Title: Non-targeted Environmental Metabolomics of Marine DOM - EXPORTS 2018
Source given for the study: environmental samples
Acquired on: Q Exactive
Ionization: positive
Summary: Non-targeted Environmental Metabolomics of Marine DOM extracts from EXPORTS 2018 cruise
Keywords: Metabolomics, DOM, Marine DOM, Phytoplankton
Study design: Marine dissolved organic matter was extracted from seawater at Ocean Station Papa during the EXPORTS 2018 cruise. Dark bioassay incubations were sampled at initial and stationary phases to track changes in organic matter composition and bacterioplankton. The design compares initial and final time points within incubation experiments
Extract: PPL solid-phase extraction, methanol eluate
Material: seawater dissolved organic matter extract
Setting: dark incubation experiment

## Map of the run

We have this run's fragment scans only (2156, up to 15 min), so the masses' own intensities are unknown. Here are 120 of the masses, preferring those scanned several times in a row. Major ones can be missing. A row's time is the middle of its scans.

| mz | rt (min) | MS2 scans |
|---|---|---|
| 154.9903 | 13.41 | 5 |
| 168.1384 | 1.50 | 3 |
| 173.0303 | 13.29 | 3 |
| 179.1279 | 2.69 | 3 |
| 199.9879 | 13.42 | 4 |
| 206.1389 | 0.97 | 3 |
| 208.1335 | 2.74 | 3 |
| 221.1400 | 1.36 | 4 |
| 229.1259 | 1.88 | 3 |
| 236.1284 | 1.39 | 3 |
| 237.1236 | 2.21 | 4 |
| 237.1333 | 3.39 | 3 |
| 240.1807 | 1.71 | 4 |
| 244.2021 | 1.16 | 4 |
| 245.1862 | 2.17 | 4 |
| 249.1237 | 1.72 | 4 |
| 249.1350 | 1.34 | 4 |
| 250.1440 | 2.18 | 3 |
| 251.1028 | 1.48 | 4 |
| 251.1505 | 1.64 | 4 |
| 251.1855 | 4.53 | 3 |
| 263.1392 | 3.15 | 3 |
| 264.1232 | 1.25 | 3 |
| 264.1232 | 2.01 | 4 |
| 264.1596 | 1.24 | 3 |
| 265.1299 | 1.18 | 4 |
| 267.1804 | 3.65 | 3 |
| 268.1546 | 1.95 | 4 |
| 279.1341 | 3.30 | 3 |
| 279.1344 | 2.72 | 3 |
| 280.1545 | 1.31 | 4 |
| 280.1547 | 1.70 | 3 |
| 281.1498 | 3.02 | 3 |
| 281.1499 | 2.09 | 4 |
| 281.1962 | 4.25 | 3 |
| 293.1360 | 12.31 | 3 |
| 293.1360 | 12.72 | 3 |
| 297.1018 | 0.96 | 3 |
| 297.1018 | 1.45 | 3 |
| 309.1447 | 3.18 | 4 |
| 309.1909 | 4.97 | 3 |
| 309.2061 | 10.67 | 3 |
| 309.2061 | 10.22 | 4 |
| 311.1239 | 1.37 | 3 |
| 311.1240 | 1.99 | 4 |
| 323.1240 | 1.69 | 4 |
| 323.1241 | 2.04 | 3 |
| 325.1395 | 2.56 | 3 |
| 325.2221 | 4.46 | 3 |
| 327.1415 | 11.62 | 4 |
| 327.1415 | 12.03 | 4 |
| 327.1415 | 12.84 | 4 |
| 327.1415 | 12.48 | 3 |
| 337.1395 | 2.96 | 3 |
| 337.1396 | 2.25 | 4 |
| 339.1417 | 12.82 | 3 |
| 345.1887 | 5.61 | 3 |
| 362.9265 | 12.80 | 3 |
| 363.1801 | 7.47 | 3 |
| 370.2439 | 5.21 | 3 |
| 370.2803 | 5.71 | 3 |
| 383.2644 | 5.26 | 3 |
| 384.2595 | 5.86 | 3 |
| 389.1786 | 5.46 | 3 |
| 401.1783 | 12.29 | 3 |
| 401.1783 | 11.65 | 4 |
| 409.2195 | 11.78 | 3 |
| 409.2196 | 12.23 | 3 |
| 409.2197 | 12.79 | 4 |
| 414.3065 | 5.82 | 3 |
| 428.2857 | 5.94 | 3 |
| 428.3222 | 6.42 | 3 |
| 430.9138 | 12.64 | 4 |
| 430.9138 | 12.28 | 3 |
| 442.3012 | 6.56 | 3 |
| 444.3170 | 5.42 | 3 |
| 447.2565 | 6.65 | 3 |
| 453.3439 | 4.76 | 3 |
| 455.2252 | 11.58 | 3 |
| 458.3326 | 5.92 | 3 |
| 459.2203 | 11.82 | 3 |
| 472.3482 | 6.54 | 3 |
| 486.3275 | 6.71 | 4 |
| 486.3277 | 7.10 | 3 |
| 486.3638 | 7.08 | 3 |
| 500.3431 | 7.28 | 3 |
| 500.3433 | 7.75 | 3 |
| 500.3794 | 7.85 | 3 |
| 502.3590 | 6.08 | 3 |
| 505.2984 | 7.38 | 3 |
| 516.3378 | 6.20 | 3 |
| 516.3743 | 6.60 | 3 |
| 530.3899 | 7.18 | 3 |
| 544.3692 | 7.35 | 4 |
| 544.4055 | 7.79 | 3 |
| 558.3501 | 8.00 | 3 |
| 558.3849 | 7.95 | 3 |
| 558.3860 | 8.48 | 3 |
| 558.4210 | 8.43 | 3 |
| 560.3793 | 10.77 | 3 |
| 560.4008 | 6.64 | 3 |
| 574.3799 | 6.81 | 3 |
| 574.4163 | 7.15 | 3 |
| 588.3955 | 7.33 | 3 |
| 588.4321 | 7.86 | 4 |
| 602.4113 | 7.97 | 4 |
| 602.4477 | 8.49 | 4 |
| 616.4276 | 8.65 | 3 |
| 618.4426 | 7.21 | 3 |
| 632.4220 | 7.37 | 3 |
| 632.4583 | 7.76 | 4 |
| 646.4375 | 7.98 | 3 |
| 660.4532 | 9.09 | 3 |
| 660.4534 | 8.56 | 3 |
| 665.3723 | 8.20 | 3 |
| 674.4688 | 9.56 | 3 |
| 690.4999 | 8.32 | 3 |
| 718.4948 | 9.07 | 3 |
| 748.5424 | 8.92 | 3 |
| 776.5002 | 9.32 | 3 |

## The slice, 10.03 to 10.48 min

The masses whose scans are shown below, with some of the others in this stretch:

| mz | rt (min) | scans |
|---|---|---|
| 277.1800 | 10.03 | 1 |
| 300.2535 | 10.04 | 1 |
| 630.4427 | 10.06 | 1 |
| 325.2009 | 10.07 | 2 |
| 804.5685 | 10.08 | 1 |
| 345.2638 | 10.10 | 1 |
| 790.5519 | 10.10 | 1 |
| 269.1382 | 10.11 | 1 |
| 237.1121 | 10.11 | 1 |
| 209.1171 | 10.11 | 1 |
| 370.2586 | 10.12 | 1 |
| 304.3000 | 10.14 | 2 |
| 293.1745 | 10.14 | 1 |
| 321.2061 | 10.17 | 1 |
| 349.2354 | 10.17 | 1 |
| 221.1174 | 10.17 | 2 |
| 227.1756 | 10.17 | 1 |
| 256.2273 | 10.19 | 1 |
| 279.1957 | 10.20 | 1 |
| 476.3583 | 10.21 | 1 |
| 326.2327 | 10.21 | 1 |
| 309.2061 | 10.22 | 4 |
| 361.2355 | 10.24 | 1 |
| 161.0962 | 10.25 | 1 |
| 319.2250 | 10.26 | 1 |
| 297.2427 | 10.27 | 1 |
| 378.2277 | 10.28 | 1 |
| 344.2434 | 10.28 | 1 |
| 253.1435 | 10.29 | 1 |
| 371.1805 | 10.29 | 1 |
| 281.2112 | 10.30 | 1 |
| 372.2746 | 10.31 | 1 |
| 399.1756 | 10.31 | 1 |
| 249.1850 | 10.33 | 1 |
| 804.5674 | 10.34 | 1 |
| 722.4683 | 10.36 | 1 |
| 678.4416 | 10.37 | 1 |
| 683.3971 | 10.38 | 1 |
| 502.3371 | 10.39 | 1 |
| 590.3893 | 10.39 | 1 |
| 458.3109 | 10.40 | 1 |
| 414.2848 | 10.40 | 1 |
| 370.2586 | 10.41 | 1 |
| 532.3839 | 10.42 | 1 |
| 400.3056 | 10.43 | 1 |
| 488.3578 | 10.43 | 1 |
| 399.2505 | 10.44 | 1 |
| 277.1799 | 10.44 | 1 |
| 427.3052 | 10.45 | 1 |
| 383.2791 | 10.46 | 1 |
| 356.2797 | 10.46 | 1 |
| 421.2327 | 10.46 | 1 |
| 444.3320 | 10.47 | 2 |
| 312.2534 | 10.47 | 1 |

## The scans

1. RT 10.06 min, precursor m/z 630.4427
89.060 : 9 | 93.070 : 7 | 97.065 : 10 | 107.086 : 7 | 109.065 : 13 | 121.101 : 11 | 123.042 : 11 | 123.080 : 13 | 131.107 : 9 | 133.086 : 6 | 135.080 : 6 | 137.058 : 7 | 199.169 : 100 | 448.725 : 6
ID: Best ion formula, uncertain: C30H64NO12+. Estimated probability 0.54.
Peaks:
89.060 = C4H9O2+
93.070 = C7H9+
97.065 = C6H9O+
107.086 = C8H11+
109.065 = C7H9O+
121.101 = C9H13+
123.080 = C8H11O+
131.107 = C7H15O2+
133.086 = C6H13O3+
135.080 = C9H11O+
199.169 = C12H23O2+

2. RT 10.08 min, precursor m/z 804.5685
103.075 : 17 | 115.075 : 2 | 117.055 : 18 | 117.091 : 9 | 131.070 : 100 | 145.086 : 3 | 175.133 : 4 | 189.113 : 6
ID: C39H82NO15+; most likely C39H78O15 as [M+NH4]+. No structure assigned. Estimated probability 0.76.
Structure candidates for C39H78O15 [M+NH4]+, most likely first:
CC(O)COC(C)COC(C)COC(C)COC(C)COC(C)COC(C)COC(C)COC(C)COC(C)COC(C)COC(C)COC(C)C(=O)O (in silico) (0.07)
CC(O)COC(C)COC(C)COC(C)COC(C)COC(C)COC(C)COC(C)COC(C)COC(C)COC(C)COC(C)COCCC(=O)O (0.06)
something else (0.87)
Peaks:
103.075 = C5H11O2+
117.055 = C5H9O3+
117.091 = C6H13O2+
131.070 = C6H11O3+
175.133 = C9H19O3+
189.113 = C9H17O4+

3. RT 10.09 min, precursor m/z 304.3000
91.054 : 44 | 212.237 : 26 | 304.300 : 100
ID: Benzododecinium, CCCCCCCCCCCC[N+](C)(C)Cc1ccccc1 or a close isomer (C21H38N, [M]+). Estimated probability 0.97. Class: Benzene and substituted derivatives.
Peaks:
91.054 = C7H7+
212.237 = C14H30N+ (C7H8 lost)
304.300 = C21H38N+ (precursor)

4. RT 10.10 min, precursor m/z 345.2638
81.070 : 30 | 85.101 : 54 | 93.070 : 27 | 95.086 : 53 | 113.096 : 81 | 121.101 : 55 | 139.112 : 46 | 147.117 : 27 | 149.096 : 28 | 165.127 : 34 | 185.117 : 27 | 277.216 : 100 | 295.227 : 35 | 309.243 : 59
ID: Tentatively the lipid FA 18:1;O3 methyl ester (C19H36O5, [M+H]+). Estimated probability 0.54.
Peaks:
81.070 = C6H9+
85.101 = C6H13+
93.070 = C7H9+
95.086 = C7H11+
113.096 = C7H13O+
121.101 = C9H13+
139.112 = C9H15O+
147.117 = C11H15+
149.096 = C10H13O+
165.127 = C11H17O+
185.117 = C10H17O3+
277.216 = C18H29O2+
295.227 = C18H31O3+
309.243 = C19H33O3+ (2 H2O lost)

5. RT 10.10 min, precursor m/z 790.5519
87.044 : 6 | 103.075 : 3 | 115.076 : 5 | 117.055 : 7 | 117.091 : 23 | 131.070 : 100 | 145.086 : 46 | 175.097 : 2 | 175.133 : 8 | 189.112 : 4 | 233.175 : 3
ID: Fragments with one fitting formula: 145.086 C7H13O3+, 131.070 C6H11O3+, 117.091 C6H13O2+, 117.055 C5H9O3+, 87.044 C4H7O2+.

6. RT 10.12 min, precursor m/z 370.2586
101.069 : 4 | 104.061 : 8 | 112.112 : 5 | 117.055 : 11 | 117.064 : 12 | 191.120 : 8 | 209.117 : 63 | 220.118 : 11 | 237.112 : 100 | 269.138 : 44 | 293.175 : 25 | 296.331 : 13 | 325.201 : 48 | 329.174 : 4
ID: Best ion formula, uncertain: C20H36NO5+. Estimated probability 0.58.
Peaks:
117.055 = C5H9O3+
209.117 = C12H17O3+
220.118 = C9H18NO5+
269.138 = C14H21O5+
293.175 = C17H25O4+
325.201 = C18H29O5+ (C2H7N lost)

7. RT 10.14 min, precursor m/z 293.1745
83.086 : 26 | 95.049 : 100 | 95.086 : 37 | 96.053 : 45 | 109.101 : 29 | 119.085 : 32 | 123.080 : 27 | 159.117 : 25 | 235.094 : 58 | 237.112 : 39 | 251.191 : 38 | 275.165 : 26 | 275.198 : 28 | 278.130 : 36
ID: C17H25O4+; most likely C17H24O4 as [M+H]+. No structure assigned. A better scan would help confirm this. Estimated probability 0.76.
Peaks:
83.086 = C6H11+
95.049 = C6H7O+
95.086 = C7H11+
109.101 = C8H13+
119.085 = C9H11+
123.080 = C8H11O+
159.117 = C12H15+
237.112 = C13H17O4+ (C4H8 lost)

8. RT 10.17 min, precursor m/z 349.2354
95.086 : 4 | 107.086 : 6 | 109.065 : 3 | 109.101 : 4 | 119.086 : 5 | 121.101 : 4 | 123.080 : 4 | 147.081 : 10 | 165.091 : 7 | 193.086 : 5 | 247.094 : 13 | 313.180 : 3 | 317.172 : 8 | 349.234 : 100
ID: C19H34NaO4+; most likely C19H34O4 as [M+Na]+. No structure assigned. Another ion of the same compound would help confirm this. Estimated probability 0.71.
Peaks:
95.086 = C7H11+
107.086 = C8H11+
109.065 = C7H9O+
109.101 = C8H13+
119.086 = C9H11+
121.101 = C9H13+
123.080 = C8H11O+
147.081 = C10H11O+
165.091 = C10H13O2+
349.234 = C19H34NaO4+ (precursor)

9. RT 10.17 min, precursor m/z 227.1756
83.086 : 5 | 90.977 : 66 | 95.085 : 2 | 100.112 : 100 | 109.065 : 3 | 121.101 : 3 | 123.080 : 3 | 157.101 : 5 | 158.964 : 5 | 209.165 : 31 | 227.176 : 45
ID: [M+H]+ of C12H22N2O2; best candidate, uncertain: 1,8-diazacyclotetradecane-2,7-dione, O=C1CCCCC(=O)NCCCCCCN1. A better scan would help confirm this. Estimated probability 0.59.
Structure candidates for C12H22N2O2 [M+H]+, most likely first:
1,8-diazacyclotetradecane-2,7-dione, O=C1CCCCC(=O)NCCCCCCN1 (0.59)
something else (0.41)
Peaks:
83.086 = C6H11+
100.112 = C6H14N+
209.165 = C12H21N2O+ (H2O lost)
227.176 = C12H23N2O2+ (precursor)

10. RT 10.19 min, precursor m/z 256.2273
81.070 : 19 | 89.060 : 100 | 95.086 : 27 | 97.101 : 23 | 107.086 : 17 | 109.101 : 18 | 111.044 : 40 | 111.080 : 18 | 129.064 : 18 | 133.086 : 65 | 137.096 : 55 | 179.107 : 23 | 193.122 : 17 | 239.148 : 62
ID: C15H30NO2+; most likely C15H26O2 as [M+NH4]+. No structure assigned. Estimated probability 0.75.
Peaks:
81.070 = C6H9+
95.086 = C7H11+
97.101 = C7H13+
107.086 = C8H11+
109.101 = C8H13+
111.044 = C6H7O2+
111.080 = C7H11O+
137.096 = C9H13O+

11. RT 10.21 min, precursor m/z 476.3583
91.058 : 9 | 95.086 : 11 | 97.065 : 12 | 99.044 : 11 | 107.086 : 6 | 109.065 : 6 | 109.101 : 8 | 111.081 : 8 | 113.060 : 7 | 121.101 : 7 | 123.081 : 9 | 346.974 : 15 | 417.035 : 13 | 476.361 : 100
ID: Fragments with one fitting formula: 123.081 C8H11O+, 121.101 C9H13+, 113.060 C6H9O2+, 111.081 C7H11O+, 109.101 C8H13+, 109.065 C7H9O+, 107.086 C8H11+, 99.044 C5H7O2+, 97.065 C6H9O+, 95.086 C7H11+.

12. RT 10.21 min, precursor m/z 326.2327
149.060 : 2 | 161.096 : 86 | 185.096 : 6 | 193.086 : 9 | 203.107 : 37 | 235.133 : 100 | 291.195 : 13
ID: C18H32NO4+; most likely C18H28O4 as [M+NH4]+. No structure assigned. Much of the strong signal is not assigned to this ion.

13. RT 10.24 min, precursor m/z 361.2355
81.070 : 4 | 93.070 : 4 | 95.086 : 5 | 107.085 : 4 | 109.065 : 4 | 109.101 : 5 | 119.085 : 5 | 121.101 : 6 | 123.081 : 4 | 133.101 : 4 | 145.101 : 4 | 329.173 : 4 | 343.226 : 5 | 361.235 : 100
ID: Best ion formula, uncertain: C20H34NaO4+. Estimated probability 0.78.
Peaks:
81.070 = C6H9+
93.070 = C7H9+
95.086 = C7H11+
107.085 = C8H11+
109.065 = C7H9O+
109.101 = C8H13+
119.085 = C9H11+
121.101 = C9H13+
123.081 = C8H11O+
133.101 = C10H13+
145.101 = C11H13+
361.235 = C20H34NaO4+ (precursor)

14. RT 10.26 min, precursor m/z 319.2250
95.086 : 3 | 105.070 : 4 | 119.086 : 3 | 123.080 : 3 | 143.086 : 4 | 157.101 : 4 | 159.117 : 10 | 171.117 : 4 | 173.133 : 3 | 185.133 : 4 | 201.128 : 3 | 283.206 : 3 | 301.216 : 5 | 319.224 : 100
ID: C18H32NaO3+; most likely C18H32O3 as [M+Na]+. No structure assigned. Another ion of the same compound would help confirm this. Estimated probability 0.70.
Peaks:
95.086 = C7H11+
105.070 = C8H9+
119.086 = C9H11+
123.080 = C8H11O+
143.086 = C11H11+
157.101 = C12H13+
159.117 = C12H15+
171.117 = C13H15+
173.133 = C13H17+
319.224 = C18H32NaO3+ (precursor)

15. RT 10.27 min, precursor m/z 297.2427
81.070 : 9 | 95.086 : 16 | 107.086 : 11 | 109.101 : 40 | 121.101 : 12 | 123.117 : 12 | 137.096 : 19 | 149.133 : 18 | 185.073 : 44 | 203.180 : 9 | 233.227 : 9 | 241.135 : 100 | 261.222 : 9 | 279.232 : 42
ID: Elutes with scan 14, and the two masses fit one molecule, C18H32O3, as [M+Na]+ there and [M+H]+ here. That would make the ion C18H33O3+.
Peaks:
81.070 = C6H9+
95.086 = C7H11+
107.086 = C8H11+
109.101 = C8H13+
121.101 = C9H13+
123.117 = C9H15+
137.096 = C9H13O+
149.133 = C11H17+
203.180 = C15H23+
233.227 = C17H29+ (CH2O2 + H2O lost)
261.222 = C18H29O+ (2 H2O lost)
279.232 = C18H31O2+ (H2O lost)

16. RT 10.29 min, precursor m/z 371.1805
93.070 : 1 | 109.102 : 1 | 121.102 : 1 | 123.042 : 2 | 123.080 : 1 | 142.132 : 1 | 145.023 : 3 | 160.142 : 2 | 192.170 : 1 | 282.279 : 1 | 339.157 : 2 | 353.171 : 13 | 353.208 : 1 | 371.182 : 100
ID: Losses from the precursor: H2O to 353.171. Fragments with one fitting formula: 123.080 C8H11O+, 121.102 C9H13+, 109.102 C8H13+, 93.070 C7H9+.

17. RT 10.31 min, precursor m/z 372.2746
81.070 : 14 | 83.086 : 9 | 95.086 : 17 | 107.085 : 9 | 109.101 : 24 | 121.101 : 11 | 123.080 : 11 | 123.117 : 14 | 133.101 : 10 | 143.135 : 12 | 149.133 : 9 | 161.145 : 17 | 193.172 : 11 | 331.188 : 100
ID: C20H38NO5+; most likely C20H34O5 as [M+NH4]+. No structure assigned.

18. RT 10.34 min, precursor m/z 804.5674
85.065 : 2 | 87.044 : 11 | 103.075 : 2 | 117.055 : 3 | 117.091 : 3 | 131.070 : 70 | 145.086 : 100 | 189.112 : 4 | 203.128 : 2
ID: Fragments with one fitting formula: 145.086 C7H13O3+, 131.070 C6H11O3+, 87.044 C4H7O2+.

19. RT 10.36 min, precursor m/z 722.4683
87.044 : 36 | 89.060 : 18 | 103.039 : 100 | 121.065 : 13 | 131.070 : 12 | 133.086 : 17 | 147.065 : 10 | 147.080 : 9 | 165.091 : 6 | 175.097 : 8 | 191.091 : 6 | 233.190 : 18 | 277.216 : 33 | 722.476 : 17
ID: C36H68NO13+; most likely C36H64O13 as [M+NH4]+. No structure assigned. Estimated probability 0.95.
Structure candidates for C36H64O13 [M+NH4]+, most likely first:
CC(C)(C)CC(C)(C)c1ccc(OCCOCCOCCOCCOCCOCCOCCOCCOCCOCCOCC(=O)O)cc1 (0.49)
CCCCCCCCc1ccc(OCCOCCOCCOCCOCCOCCOCCOCCOCCOCCOCC(=O)O)cc1 (0.27)
something else (0.24)
Peaks:
87.044 = C4H7O2+
89.060 = C4H9O2+
103.039 = C4H7O3+
121.065 = C8H9O+
131.070 = C6H11O3+
133.086 = C6H13O3+
147.065 = C6H11O4+
147.080 = C10H11O+
165.091 = C10H13O2+
175.097 = C8H15O4+
191.091 = C8H15O5+
233.190 = C16H25O+
277.216 = C18H29O2+
722.476 = C36H68NO13+ (precursor)

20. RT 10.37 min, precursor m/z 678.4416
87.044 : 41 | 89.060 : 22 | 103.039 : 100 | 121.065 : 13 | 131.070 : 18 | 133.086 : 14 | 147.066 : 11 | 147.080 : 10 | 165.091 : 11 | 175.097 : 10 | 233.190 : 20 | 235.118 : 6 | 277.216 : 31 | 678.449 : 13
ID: C34H64NO12+; most likely C34H60O12 as [M+NH4]+. No structure assigned. Estimated probability 0.98.
Structure candidates for C34H60O12 [M+NH4]+, most likely first:
CC(C)(C)CC(C)(C)c1ccc(OCCOCCOCCOCCOCCOCCOCCOCCOCCOCC(=O)O)cc1 (in silico) (0.13)
CCCCCCCCc1ccc(OCCOCCOCCOCCOCCOCCOCCOCCOCCOCC(=O)O)cc1 (0.09)
something else (0.78)
Peaks:
87.044 = C4H7O2+
89.060 = C4H9O2+
103.039 = C4H7O3+
121.065 = C8H9O+
131.070 = C6H11O3+
133.086 = C6H13O3+
147.066 = C6H11O4+
147.080 = C10H11O+
165.091 = C10H13O2+
175.097 = C8H15O4+
233.190 = C16H25O+
235.118 = C10H19O6+
277.216 = C18H29O2+
678.449 = C34H64NO12+ (precursor)

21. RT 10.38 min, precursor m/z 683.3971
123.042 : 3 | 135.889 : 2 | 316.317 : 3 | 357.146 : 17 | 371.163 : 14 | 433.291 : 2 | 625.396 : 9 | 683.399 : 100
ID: Comes out with scan 20, and together they fit one molecule, C34H60O12, as [M+NH4]+ there and [M+Na]+ here. So this ion is probably C34H60NaO12+.
Peaks:
123.042 = C5H8NaO2+
625.396 = C34H57O10+
683.399 = C34H60NaO12+ (precursor)

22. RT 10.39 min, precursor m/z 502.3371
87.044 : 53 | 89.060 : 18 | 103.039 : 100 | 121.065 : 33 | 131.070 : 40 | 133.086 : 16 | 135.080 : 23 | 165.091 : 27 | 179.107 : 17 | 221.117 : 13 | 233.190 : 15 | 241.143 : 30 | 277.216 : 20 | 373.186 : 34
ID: [M+NH4]+ of C26H44O8; best candidate, uncertain: CC(C)(C)CC(C)(C)c1ccc(OCCOCCOCCOCCOCCOCC(=O)O)cc1. Estimated probability 0.59.
Structure candidates for C26H44O8 [M+NH4]+, most likely first:
CC(C)(C)CC(C)(C)c1ccc(OCCOCCOCCOCCOCCOCC(=O)O)cc1 (0.59)
CCCCCCCCc1ccc(OCCOCCOCCOCCOCCOCC(=O)O)cc1 (0.12)
CCCCCC(C)(C)c1ccc(OCCOCCOCCOCCOCCOCC(=O)O)cc1 (0.03)
something else (0.26)
Peaks:
87.044 = C4H7O2+
89.060 = C4H9O2+
103.039 = C4H7O3+
121.065 = C8H9O+
131.070 = C6H11O3+
133.086 = C6H13O3+
135.080 = C9H11O+
165.091 = C10H13O2+
179.107 = C11H15O2+
221.117 = C13H17O3+
233.190 = C16H25O+
241.143 = C13H21O4+
277.216 = C18H29O2+
373.186 = C18H29O8+

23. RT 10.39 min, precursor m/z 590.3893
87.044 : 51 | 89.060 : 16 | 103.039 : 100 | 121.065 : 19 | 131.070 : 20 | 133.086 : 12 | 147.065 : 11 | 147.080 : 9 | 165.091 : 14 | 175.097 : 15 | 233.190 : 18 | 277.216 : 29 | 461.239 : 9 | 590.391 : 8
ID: C30H56NO10+; most likely C30H52O10 as [M+NH4]+. No structure assigned. Estimated probability 0.99. Class: Benzene and substituted derivatives.
Structure candidates for C30H52O10 [M+NH4]+, most likely first:
CC(C)(C)CC(C)(C)c1ccc(OCCOCCOCCOCCOCCOCCOCCOCC(=O)O)cc1 (in silico) (0.18)
CCCCCCCCc1ccc(OCCOCCOCCOCCOCCOCCOCCOCC(=O)O)cc1 (0.07)
something else (0.75)
Peaks:
87.044 = C4H7O2+
89.060 = C4H9O2+
103.039 = C4H7O3+
121.065 = C8H9O+
131.070 = C6H11O3+
133.086 = C6H13O3+
147.065 = C6H11O4+
147.080 = C10H11O+
165.091 = C10H13O2+
175.097 = C8H15O4+
233.190 = C16H25O+
277.216 = C18H29O2+
461.239 = C22H37O10+
590.391 = C30H56NO10+ (precursor)

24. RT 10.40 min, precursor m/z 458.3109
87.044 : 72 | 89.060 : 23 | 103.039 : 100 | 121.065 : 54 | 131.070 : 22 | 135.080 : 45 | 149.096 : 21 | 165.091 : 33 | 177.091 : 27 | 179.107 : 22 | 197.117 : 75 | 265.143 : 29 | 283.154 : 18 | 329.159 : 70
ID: C24H44NO7+; most likely C24H40O7 as [M+NH4]+. No structure assigned. Estimated probability 0.83.
Structure candidates for C24H40O7 [M+NH4]+, most likely first:
CC(C)(C)CC(C)(C)c1ccc(OCCOCCOCCOCCOCC(=O)O)cc1 (in silico) (0.12)
CCCCCC(C)(C)c1ccc(OCCOCCOCCOCCOCC(=O)O)cc1 (0.10)
something else (0.78)
Peaks:
87.044 = C4H7O2+
103.039 = C4H7O3+
121.065 = C8H9O+
131.070 = C6H11O3+
135.080 = C9H11O+
149.096 = C10H13O+
165.091 = C10H13O2+
177.091 = C11H13O2+
179.107 = C11H15O2+
197.117 = C11H17O3+
283.154 = C15H23O5+
329.159 = C16H25O7+

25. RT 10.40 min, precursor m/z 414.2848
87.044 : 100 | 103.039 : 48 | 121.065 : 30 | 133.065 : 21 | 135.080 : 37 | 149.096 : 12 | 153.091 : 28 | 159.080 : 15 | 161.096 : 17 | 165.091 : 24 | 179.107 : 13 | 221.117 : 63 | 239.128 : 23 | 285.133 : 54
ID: C22H40NO6+; most likely C22H36O6 as [M+NH4]+. No structure assigned. Estimated probability 0.87.
Structure candidates for C22H36O6 [M+NH4]+, most likely first:
CC(C)(C)CC(C)(C)c1ccc(OCCOCCOCCOCC(=O)O)cc1 (in silico) (0.11)
2-[2-[2-[2-(4-octylphenoxy)ethoxy]ethoxy]ethoxy]acetic acid, CCCCCCCCc1ccc(OCCOCCOCCOCC(=O)O)cc1 (0.08)
CCCCCC(C)(C)c1ccc(OCCOCCOCCOCC(=O)O)cc1 (0.05)
something else (0.76)
Peaks:
87.044 = C4H7O2+
103.039 = C4H7O3+
121.065 = C8H9O+
133.065 = C9H9O+
135.080 = C9H11O+
149.096 = C10H13O+
153.091 = C9H13O2+
159.080 = C11H11O+
161.096 = C11H13O+
165.091 = C10H13O2+
179.107 = C11H15O2+
221.117 = C13H17O3+
239.128 = C13H19O4+
285.133 = C14H21O6+

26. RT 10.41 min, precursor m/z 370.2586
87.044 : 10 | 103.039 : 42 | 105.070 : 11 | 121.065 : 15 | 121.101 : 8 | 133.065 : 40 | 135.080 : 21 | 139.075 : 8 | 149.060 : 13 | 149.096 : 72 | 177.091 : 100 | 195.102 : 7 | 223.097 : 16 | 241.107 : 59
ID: C20H36NO5+; most likely C20H32O5 as [M+NH4]+. No structure assigned. Estimated probability 0.85.
Structure candidates for C20H32O5 [M+NH4]+, most likely first:
CC(C)(C)CC(C)(C)c1ccc(OCCOCCOCC(=O)O)cc1 (in silico) (0.13)
CCCCCC(C)(C)c1ccc(OCCOCCOCC(=O)O)cc1 (0.10)
2-[2-[2-(4-octylphenoxy)ethoxy]ethoxy]acetic acid, CCCCCCCCc1ccc(OCCOCCOCC(=O)O)cc1 (0.03)
something else (0.74)
Peaks:
87.044 = C4H7O2+
103.039 = C4H7O3+
105.070 = C8H9+
121.065 = C8H9O+
121.101 = C9H13+
133.065 = C9H9O+
135.080 = C9H11O+
139.075 = C8H11O2+
149.060 = C9H9O2+
149.096 = C10H13O+
177.091 = C11H13O2+
195.102 = C11H15O3+
241.107 = C12H17O5+

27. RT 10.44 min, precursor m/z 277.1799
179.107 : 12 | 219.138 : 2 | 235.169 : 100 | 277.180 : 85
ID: C17H25O3+; most likely C17H24O3 as [M+H]+. No structure assigned. Estimated probability 0.74.
Structure candidates for C17H24O3 [M+H]+, most likely first:
(3,6-ditert-butyl-2-formylphenyl) acetate, CC(=O)Oc1c(C(C)(C)C)ccc(C(C)(C)C)c1C=O (0.09)
(2,6-ditert-butyl-4-formylphenyl) acetate, CC(=O)Oc1c(C(C)(C)C)cc(C=O)cc1C(C)(C)C (0.04)
CC(=O)OC=C1C=C(C(C)(C)C)C(=O)C(C(C)(C)C)=C1 (0.03)
something else (0.84)
Peaks:
179.107 = C11H15O2+ (C6H10O lost)
235.169 = C15H23O2+ (C2H2O lost)
277.180 = C17H25O3+ (precursor)

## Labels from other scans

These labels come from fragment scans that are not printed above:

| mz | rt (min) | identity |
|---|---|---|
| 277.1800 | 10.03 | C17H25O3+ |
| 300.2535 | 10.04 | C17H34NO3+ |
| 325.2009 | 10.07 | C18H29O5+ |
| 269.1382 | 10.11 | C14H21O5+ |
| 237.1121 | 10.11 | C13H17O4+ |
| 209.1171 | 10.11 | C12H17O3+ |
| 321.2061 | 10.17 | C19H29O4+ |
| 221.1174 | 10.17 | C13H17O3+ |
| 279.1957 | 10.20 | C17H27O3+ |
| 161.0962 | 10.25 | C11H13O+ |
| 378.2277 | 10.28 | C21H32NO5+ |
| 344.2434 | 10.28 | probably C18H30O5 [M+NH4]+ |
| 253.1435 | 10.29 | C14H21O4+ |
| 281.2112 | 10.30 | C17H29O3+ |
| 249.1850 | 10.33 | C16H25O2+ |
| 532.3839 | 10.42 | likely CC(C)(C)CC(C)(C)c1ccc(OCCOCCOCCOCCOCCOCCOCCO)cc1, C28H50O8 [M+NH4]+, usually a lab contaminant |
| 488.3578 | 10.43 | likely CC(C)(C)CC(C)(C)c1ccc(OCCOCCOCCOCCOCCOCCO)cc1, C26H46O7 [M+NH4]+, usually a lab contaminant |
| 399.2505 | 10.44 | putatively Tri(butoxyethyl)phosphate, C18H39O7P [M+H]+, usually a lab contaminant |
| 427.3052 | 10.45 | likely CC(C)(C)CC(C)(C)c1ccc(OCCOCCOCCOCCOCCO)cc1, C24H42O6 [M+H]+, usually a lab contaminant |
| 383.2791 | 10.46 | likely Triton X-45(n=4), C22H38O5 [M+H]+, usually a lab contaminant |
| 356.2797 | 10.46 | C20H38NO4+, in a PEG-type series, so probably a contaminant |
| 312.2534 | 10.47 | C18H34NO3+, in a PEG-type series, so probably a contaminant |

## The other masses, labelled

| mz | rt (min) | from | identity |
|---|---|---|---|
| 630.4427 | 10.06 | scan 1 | tentatively C30H64NO12+ |
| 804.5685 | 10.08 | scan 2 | probably C39H78O15 [M+NH4]+ |
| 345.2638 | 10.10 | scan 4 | tentatively FA 18:1;O3 methyl ester, C19H36O5 [M+H]+ |
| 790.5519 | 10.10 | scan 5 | not assigned |
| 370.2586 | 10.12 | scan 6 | tentatively C20H36NO5+, in a PEG-type series, so probably a contaminant |
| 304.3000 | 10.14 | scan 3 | Benzododecinium or an isomer, C21H38N [M]+, usually a lab contaminant |
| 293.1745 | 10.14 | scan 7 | probably C17H24O4 [M+H]+ |
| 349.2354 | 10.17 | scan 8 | probably C19H34O4 [M+Na]+ |
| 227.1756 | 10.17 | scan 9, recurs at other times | tentatively 1,8-diazacyclotetradecane-2,7-dione, C12H22N2O2 [M+H]+, usually a lab contaminant (perhaps background, or a peak's tail) |
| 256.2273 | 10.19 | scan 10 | probably C15H26O2 [M+NH4]+ |
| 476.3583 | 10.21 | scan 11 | not assigned |
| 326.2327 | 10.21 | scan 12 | probably C18H28O4 [M+NH4]+ (the spectrum may be mixed), in a PEG-type series, so probably a contaminant |
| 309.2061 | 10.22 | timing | probably [M+H-H2O]+ of the molecule that gives 344.2434 (C18H30O5) |
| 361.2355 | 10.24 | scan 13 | tentatively C20H34NaO4+ |
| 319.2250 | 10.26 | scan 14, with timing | probably [M+Na]+ of the molecule that gives 297.2427 (C18H32O3) |
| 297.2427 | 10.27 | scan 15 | probably C18H32O3 [M+H]+ |
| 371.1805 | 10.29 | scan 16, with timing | probably [M+2Na-H]+ of the molecule that gives 344.2434 (C18H30O5) |
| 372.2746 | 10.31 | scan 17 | probably C20H34O5 [M+NH4]+ |
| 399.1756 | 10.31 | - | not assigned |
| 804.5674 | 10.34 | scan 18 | not assigned |
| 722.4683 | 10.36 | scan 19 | probably C36H64O13 [M+NH4]+ |
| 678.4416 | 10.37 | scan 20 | probably C34H60O12 [M+NH4]+ |
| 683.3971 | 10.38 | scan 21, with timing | probably [M+Na]+ of the molecule that gives 678.4416 (C34H60O12) |
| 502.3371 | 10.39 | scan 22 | tentatively CC(C)(C)CC(C)(C)c1ccc(OCCOCCOCCOCCOCCOCC(=O)O)cc1, C26H44O8 [M+NH4]+, usually a lab contaminant |
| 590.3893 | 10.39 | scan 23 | probably C30H52O10 [M+NH4]+, in a PEG-type series, so probably a contaminant |
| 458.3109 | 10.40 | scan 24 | probably C24H40O7 [M+NH4]+, in a PEG-type series, so probably a contaminant |
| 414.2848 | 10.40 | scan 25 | probably C22H36O6 [M+NH4]+, in a PEG-type series, so probably a contaminant |
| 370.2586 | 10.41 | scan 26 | probably C20H32O5 [M+NH4]+, in a PEG-type series, so probably a contaminant |
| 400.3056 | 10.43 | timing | probably [M+NH4]+ of the molecule that gives 383.2791 (likely Triton X-45(n=4)), usually a lab contaminant |
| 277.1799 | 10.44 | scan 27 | probably C17H24O3 [M+H]+ |
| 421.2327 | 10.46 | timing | probably [M+Na]+ of the molecule that gives 399.2505 (putatively Tri(butoxyethyl)phosphate), usually a lab contaminant |
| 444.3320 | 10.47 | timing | probably [M+NH4]+ of the molecule that gives 427.3052 (likely CC(C)(C)CC(C)(C)c1ccc(OCCOCCOCCOCCOCCO)cc1), usually a lab contaminant |

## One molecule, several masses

- At 10.27 min, 2 masses probably come from one molecule, C18H32O3: 297.2427 [M+H]+ and 319.2250 [M+Na]+.
- At 10.28 min, 3 masses probably come from one molecule, C18H30O5: 344.2434 [M+NH4]+, 309.2061 [M+H-H2O]+ and 371.1805 [M+2Na-H]+.
- At 10.37 min, 2 masses probably come from one molecule, C34H60O12: 678.4416 [M+NH4]+ and 683.3971 [M+Na]+.
- At 10.44 min, 2 masses probably come from one molecule, putatively Tri(butoxyethyl)phosphate (C18H39O7P), usually a lab contaminant: 399.2505 [M+H]+ and 421.2327 [M+Na]+.
- At 10.45 min, 2 masses probably come from one molecule, likely CC(C)(C)CC(C)(C)c1ccc(OCCOCCOCCOCCOCCO)cc1 (C24H42O6), usually a lab contaminant: 427.3052 [M+H]+ and 444.3320 [M+NH4]+.
- At 10.46 min, 2 masses probably come from one molecule, likely Triton X-45(n=4) (C22H38O5), usually a lab contaminant: 383.2791 [M+H]+ and 400.3056 [M+NH4]+.